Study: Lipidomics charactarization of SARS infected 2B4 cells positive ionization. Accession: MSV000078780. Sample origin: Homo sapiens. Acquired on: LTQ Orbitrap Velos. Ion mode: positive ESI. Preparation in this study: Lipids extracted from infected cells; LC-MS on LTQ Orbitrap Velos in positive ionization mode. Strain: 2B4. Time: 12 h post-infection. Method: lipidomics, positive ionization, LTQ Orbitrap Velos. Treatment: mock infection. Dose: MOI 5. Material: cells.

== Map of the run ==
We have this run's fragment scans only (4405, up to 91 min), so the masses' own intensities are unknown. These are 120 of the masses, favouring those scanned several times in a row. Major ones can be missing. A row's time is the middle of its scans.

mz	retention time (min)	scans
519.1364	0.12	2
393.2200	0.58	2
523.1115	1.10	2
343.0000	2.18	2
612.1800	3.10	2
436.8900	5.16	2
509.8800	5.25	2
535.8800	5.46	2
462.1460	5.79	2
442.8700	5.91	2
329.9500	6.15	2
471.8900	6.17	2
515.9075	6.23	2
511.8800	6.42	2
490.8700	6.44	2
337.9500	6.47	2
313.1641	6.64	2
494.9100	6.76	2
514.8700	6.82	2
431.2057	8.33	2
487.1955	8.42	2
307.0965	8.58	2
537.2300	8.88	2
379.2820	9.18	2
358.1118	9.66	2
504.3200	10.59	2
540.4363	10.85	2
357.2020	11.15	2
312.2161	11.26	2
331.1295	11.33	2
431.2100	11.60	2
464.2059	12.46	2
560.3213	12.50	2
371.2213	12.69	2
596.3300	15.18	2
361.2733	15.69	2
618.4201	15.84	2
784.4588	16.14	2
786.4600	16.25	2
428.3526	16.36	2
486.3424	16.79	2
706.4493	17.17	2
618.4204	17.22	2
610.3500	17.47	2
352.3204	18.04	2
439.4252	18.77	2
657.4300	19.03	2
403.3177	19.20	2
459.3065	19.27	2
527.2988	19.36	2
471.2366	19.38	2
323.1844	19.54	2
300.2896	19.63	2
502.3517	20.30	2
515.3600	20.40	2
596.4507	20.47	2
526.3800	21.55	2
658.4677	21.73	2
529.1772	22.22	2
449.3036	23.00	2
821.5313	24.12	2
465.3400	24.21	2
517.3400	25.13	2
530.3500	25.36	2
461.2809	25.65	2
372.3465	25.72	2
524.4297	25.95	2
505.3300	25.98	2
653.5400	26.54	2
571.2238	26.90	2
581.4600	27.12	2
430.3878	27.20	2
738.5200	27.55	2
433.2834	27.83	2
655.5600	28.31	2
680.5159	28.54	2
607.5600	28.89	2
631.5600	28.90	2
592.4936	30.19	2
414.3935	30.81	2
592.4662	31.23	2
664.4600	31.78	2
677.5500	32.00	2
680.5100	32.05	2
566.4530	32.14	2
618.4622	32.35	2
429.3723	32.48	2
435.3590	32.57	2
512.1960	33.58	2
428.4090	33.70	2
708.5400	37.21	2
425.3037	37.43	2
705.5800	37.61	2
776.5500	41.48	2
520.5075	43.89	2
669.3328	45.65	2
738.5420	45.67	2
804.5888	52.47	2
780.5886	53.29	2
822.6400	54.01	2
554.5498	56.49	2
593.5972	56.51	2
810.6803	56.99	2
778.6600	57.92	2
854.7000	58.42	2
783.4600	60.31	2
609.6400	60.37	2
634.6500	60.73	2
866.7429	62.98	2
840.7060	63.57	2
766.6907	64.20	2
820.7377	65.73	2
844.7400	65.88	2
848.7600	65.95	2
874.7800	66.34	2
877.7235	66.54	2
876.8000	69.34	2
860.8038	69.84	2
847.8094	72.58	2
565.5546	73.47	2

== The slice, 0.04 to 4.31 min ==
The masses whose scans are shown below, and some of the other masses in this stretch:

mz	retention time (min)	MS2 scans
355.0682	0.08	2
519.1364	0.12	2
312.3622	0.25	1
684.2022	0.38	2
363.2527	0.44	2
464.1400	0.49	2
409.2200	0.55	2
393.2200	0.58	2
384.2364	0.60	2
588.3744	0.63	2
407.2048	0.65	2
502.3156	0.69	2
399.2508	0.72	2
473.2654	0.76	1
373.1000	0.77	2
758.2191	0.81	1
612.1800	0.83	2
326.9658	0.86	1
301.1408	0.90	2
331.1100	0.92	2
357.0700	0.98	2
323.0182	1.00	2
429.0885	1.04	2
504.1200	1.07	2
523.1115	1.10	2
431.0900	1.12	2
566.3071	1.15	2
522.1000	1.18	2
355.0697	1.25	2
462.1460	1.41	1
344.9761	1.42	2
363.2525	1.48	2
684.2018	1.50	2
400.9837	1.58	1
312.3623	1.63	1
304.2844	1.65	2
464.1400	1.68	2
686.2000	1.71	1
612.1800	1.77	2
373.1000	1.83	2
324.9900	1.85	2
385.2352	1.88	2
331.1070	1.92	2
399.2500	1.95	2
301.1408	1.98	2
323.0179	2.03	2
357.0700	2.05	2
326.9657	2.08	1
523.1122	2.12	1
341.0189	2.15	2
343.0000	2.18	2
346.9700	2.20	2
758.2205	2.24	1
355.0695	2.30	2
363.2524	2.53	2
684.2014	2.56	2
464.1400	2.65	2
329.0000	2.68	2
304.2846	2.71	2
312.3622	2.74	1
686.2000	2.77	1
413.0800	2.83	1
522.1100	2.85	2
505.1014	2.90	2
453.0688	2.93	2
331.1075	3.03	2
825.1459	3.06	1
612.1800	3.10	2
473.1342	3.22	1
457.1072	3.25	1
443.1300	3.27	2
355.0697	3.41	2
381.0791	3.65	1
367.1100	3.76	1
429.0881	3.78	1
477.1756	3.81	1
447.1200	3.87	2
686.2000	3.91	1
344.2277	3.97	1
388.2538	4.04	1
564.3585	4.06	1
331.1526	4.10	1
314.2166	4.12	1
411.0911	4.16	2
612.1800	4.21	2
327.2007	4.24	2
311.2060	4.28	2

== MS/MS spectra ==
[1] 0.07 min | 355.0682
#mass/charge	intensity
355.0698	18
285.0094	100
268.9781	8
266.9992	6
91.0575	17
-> Likely siloxane background ion. A better scan would help confirm this. (p = 0.93)

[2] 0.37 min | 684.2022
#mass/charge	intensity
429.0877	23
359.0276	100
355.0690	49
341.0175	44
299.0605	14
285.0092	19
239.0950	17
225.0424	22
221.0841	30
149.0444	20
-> Likely siloxane background ion. (p = 0.95)

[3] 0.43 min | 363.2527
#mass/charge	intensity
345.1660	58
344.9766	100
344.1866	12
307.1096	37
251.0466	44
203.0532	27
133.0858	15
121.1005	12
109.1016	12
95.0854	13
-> Tentative composition C22H35O4+. A better scan would help confirm this.

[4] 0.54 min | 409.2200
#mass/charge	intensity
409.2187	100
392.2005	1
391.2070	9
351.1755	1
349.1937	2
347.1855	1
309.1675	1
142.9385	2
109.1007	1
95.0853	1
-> Small ions: 109.1007 C8H13+, 95.0853 C7H11+.

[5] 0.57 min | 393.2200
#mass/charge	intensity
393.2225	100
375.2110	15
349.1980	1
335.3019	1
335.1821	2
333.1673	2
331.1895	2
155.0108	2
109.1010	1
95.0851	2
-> Mass differences fit H2O to 375.2110. Small ions: 109.1010 C8H13+, 95.0851 C7H11+.

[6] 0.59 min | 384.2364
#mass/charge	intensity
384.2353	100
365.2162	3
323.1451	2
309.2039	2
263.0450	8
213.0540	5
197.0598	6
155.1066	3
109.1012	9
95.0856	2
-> Mass differences fit C2H5NO2 to 309.2039. Small ions: 155.1066 C9H15O2+, 109.1012 C8H13+, 95.0856 C7H11+.

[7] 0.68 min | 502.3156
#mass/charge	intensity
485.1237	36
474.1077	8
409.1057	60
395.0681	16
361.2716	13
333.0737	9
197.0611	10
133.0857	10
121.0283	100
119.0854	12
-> Small ions: 133.0857 C6H13O3+, 119.0854 C9H11+.

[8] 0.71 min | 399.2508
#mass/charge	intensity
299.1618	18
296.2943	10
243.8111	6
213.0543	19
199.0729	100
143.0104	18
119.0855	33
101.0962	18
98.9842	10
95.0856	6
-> Tentatively Tri(butoxyethyl)phosphate, CCCCOCCOP(=O)(OCCOCCCC)OCCOCCCC (C18H39O7P, [M+H]+). (p = 0.61). Likely class: Organic phosphoric acids and derivatives.
Chance of each structure for C18H39O7P [M+H]+:
Tri(butoxyethyl)phosphate, CCCCOCCOP(=O)(OCCOCCCC)OCCOCCCC: 61%
tris[1-(2-methylpropoxy)ethyl] phosphate, CC(C)COC(C)OP(=O)(OC(C)OCC(C)C)OC(C)OCC(C)C: 5%
tris[2-(2-methylpropoxy)ethyl] phosphate, CC(C)COCCOP(=O)(OCCOCC(C)C)OCCOCC(C)C: 3%
none of these: 31%
Peak assignments:
95.0856: C7H11+
98.9842: H4O4P+
101.0962: C6H13O+
119.0855: C9H11+
143.0104: C2H8O5P+
199.0729: C6H16O5P+
299.1618: C12H28O6P+

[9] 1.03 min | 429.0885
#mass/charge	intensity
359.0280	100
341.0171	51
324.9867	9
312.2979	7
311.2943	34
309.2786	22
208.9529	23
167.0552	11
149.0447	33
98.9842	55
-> Likely siloxane background ion. (p = 0.95)

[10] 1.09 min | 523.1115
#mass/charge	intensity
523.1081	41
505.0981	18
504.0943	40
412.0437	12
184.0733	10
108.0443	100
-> Small ions: 108.0443 C6H6NO+. Candidate ion formulas, none certain: C27H20N2NaO8+ 0.14.

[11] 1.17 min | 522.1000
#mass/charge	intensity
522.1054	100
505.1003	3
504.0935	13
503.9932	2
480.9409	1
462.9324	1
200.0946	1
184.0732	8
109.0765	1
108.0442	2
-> Small ions: 109.0765 C6H9N2+, 108.0442 C6H6NO+.

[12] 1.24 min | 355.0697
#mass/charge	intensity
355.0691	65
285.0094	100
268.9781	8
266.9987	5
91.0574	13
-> Likely siloxane background ion. (p = 0.95)

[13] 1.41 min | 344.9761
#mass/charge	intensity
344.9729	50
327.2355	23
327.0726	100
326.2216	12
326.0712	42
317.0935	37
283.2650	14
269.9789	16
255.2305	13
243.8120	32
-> Not annotated.

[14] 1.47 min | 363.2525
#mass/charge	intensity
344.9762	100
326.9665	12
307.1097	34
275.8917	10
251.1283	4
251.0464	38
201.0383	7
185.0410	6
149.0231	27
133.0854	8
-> Tentative composition C22H35O4+. Much of the strong signal is not assigned to this ion.

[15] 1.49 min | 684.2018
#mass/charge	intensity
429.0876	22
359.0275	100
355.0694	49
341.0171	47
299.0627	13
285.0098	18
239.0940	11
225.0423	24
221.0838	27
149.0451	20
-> Likely siloxane background ion. (p = 0.95)

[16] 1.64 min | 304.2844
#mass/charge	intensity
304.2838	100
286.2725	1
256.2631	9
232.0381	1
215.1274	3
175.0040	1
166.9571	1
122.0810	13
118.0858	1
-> Tentatively N,N-bis(2-hydroxyethyl)tridecan-1-amine oxide, CCCCCCCCCCCCC[N+]([O-])(CCO)CCO or a related isomer (C17H37NO3, [M+H]+). (p = 0.66). Likely class: Organonitrogen compounds.
Peak assignments:
118.0858: C5H12NO2+
122.0810: C4H12NO3+
256.2631: C16H34NO+ loss of CH4O2
304.2838: precursor

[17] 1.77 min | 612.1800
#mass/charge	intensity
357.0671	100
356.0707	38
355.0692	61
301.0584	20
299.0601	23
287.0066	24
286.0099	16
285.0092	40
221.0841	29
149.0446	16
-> Likely siloxane background ion. A better scan would help confirm this. (p = 0.81)

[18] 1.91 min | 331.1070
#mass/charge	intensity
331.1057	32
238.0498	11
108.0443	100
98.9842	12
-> C20H15N2O3+; most likely C20H14N2O3 as [M+H]+. No structure assigned. (p = 0.92).
Peak assignments:
108.0443: C6H6NO+
238.0498: C14H8NO3+ loss of C6H7N
331.1057: precursor

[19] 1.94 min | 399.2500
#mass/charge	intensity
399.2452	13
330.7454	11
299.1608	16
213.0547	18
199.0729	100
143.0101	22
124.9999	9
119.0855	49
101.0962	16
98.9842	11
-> Tentatively Tri(butoxyethyl)phosphate, CCCCOCCOP(=O)(OCCOCCCC)OCCOCCCC (C18H39O7P, [M+H]+). (p = 0.61). Likely class: Organic phosphoric acids and derivatives.
Chance of each structure for C18H39O7P [M+H]+:
Tri(butoxyethyl)phosphate, CCCCOCCOP(=O)(OCCOCCCC)OCCOCCCC: 61%
tris[1-(2-methylpropoxy)ethyl] phosphate, CC(C)COC(C)OP(=O)(OC(C)OCC(C)C)OC(C)OCC(C)C: 5%
tris[2-(2-methylpropoxy)ethyl] phosphate, CC(C)COCCOP(=O)(OCCOCC(C)C)OCCOCC(C)C: 3%
none of these: 31%
Peak assignments:
98.9842: H4O4P+
101.0962: C6H13O+
119.0855: C9H11+
124.9999: C2H6O4P+
143.0101: C2H8O5P+
199.0729: C6H16O5P+
299.1608: C12H28O6P+

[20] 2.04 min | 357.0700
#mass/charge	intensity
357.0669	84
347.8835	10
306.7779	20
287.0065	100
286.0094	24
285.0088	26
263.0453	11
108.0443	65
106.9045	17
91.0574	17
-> Small ions: 108.0443 C6H6NO+. Candidate ion formulas, none certain: C18H14FN2O3S+ 0.11.

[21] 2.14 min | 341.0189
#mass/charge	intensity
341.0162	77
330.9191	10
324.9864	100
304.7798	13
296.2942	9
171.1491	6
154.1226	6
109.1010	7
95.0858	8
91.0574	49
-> Small ions: 109.1010 C8H13+, 95.0858 C7H11+.

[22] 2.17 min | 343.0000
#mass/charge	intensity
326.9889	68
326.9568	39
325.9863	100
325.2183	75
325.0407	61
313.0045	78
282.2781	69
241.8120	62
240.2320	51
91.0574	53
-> No annotation.

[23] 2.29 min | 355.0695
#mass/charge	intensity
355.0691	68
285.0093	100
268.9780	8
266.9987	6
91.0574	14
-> Likely siloxane background ion. (p = 0.95)

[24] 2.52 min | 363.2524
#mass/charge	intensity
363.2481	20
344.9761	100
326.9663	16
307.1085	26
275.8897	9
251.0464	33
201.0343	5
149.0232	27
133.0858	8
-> Tentative composition C22H35O4+. Much of the strong signal is not assigned to this ion.

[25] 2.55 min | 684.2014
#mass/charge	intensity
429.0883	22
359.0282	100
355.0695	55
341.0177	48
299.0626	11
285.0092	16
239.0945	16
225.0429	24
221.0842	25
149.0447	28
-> Likely siloxane background ion. (p = 0.95)

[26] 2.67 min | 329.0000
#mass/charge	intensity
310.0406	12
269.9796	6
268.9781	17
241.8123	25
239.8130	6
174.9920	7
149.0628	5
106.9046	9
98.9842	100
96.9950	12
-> Tentative composition C10H14KN2O4S2+. (p = 0.50).
Chance of each structure for C10H14N2O4S2 [M+K]+:
sultiame, NS(=O)(=O)c1ccc(N2CCCCS2(=O)=O)cc1: 41%
none of these: 59%
Peak assignments:
96.9950: CH5O3S+
98.9842: C2H4KO2+
149.0628: C6H13O2S+

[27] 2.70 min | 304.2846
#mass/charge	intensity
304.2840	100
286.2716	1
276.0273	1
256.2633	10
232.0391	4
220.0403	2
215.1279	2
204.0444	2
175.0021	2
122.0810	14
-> Tentatively N,N-bis(2-hydroxyethyl)tridecan-1-amine oxide, CCCCCCCCCCCCC[N+]([O-])(CCO)CCO or a related isomer (C17H37NO3, [M+H]+). (p = 0.66). Likely class: Organonitrogen compounds.
Peak assignments:
122.0810: C4H12NO3+
256.2633: C16H34NO+ loss of CH4O2
304.2840: precursor

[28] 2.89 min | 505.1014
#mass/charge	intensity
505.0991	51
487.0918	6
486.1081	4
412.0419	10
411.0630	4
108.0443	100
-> Small ions: 108.0443 C6H6NO+. Candidate ion formulas, none certain: C21H21N4O9S+ 0.12.

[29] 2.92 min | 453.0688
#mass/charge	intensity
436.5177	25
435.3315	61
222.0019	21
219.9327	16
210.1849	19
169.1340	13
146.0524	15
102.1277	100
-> Small ions: 169.1340 C9H17N2O+, 102.1277 C6H16N+.

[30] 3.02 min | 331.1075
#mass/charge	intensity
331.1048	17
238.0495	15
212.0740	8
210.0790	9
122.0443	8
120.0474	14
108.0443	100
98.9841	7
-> C20H15N2O3+; most likely C20H14N2O3 as [M+H]+. No structure assigned. (p = 0.89).
Peak assignments:
108.0443: C6H6NO+
238.0495: C14H8NO3+ loss of C6H7N
331.1048: precursor

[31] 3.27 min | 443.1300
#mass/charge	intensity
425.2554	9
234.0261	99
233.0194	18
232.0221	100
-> Candidate ion formulas, none certain: C18H23N2O11+ 0.09.

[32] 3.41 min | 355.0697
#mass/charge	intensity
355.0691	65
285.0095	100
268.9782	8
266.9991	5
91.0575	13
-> Likely siloxane background ion. (p = 0.95)

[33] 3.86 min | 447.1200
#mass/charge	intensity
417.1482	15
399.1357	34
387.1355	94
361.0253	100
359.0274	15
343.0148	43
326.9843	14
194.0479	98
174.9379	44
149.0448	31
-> No annotation.

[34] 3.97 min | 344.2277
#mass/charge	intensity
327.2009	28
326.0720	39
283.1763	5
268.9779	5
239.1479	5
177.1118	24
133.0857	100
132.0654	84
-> Ion formula C14H34NO8+; adduct and structure open. (p = 0.99). Likely class: Organooxygen compounds.
Peak assignments:
133.0857: C6H13O3+
177.1118: C8H17O4+
239.1479: C10H23O6+
327.2009: C14H31O8+ loss of NH3

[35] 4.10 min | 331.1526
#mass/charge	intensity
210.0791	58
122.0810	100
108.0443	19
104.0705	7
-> Small ions: 122.0810 C4H12NO3+, 108.0443 C6H6NO+, 104.0705 C4H10NO2+.

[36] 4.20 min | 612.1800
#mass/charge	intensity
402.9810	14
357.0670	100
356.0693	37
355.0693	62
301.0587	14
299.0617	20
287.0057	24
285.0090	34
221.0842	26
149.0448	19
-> Likely siloxane background ion. A better scan would help confirm this. (p = 0.89)

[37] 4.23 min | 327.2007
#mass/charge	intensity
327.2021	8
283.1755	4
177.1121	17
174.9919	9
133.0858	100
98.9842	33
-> heptaethylene glycol, OCCOCCOCCOCCOCCOCCOCCO; C14H30O8, [M+H]+. No standard was run. (p = 0.92). Likely class: Organooxygen compounds.
Chance of each structure for C14H30O8 [M+H]+:
heptaethylene glycol, OCCOCCOCCOCCOCCOCCOCCO: 92%
none of these: 8%
Peak assignments:
133.0858: C6H13O3+ (piece *CCOCCOCCO)
177.1121: C8H17O4+ (piece *CCOCCOCCOCCO)
283.1755: C12H27O7+ loss of C2H4O
327.2021: precursor

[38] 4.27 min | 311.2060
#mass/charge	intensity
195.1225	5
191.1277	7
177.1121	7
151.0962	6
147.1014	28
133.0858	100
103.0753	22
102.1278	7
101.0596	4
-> C14H31O7+; most likely C14H30O7 as [M+H]+. No structure assigned. (p = 0.88). Likely class: Organooxygen compounds.
Chance of each structure for C14H30O7 [M+H]+:
COCCOCCOCCOCCOCCOCCOC: 24%
OCCCOCCOCCOCCOCCOCCCO: 6%
CC(O)COC(C)COCCOCCOCCOCCO (in silico): 3%
CC(O)COCCOCCOCCOCCOCC(C)O (in silico): 3%
none of these: 64%
Peak assignments:
101.0596: C5H9O2+
103.0753: C5H11O2+
133.0858: C6H13O3+
147.1014: C7H15O3+
151.0962: C6H15O4+
177.1121: C8H17O4+
191.1277: C9H19O4+
195.1225: C8H19O5+

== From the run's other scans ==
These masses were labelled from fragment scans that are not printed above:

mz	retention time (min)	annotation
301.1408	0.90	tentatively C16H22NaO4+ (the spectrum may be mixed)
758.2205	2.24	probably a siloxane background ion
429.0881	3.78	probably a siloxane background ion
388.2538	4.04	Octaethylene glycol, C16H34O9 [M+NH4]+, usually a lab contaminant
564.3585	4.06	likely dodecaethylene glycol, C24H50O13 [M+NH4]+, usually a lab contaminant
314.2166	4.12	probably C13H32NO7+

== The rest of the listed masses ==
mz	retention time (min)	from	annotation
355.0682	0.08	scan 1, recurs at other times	probably a siloxane background ion (perhaps background, or a peak's tail)
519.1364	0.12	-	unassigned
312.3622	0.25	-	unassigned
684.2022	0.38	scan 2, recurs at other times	probably a siloxane background ion (perhaps background, or a peak's tail)
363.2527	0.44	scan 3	tentatively C22H35O4+
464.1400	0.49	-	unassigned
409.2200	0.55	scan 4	unassigned
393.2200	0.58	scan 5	unassigned
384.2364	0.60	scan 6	unassigned
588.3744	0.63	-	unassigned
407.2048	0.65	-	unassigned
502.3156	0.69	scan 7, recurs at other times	unassigned (perhaps background, or a peak's tail)
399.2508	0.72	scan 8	tentatively Tri(butoxyethyl)phosphate, C18H39O7P [M+H]+, usually a lab contaminant
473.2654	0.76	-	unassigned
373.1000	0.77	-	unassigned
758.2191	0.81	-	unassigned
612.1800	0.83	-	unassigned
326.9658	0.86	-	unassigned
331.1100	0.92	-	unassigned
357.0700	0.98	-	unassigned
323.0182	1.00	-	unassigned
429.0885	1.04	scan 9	probably a siloxane background ion
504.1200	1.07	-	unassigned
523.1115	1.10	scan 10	unassigned
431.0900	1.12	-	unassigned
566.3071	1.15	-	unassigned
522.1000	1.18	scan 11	unassigned
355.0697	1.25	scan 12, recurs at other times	probably a siloxane background ion (perhaps background, or a peak's tail)
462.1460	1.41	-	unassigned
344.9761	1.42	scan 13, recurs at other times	unassigned (perhaps background, or a peak's tail)
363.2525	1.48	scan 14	tentatively C22H35O4+ (the spectrum may be mixed)
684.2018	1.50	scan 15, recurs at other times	probably a siloxane background ion (perhaps background, or a peak's tail)
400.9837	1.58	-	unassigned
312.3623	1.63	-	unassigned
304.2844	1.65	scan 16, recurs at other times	tentatively N,N-bis(2-hydroxyethyl)tridecan-1-amine oxide or an isomer, C17H37NO3 [M+H]+, usually a lab contaminant (perhaps background, or a peak's tail)
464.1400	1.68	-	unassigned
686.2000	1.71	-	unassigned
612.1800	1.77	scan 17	probably a siloxane background ion
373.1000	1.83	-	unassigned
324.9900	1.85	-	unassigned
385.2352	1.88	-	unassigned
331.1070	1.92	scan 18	probably C20H14N2O3 [M+H]+
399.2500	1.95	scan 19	tentatively Tri(butoxyethyl)phosphate, C18H39O7P [M+H]+, usually a lab contaminant
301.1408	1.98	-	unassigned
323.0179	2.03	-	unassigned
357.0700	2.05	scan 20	unassigned
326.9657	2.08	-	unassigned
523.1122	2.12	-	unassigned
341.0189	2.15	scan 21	unassigned
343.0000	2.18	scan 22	unassigned
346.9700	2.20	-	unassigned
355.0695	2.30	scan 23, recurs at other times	probably a siloxane background ion (perhaps background, or a peak's tail)
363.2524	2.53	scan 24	tentatively C22H35O4+ (the spectrum may be mixed)
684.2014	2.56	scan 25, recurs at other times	probably a siloxane background ion (perhaps background, or a peak's tail)
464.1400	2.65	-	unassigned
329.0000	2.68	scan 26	tentatively C10H14KN2O4S2+
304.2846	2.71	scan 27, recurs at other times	tentatively N,N-bis(2-hydroxyethyl)tridecan-1-amine oxide or an isomer, C17H37NO3 [M+H]+, usually a lab contaminant (perhaps background, or a peak's tail)
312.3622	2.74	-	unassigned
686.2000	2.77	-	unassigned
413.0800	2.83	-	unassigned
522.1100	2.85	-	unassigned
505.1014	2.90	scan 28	unassigned
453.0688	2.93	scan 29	unassigned
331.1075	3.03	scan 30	probably C20H14N2O3 [M+H]+
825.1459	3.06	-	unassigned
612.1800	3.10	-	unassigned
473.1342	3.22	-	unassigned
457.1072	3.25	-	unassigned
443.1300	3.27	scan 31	unassigned
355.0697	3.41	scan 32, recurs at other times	probably a siloxane background ion (perhaps background, or a peak's tail)
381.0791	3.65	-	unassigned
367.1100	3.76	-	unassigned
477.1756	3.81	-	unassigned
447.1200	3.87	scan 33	unassigned
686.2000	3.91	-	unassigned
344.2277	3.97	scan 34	C14H34NO8+
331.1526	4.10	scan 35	unassigned
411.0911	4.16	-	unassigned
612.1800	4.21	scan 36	probably a siloxane background ion
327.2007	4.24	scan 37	heptaethylene glycol, C14H30O8 [M+H]+, usually a lab contaminant
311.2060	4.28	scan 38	probably C14H30O7 [M+H]+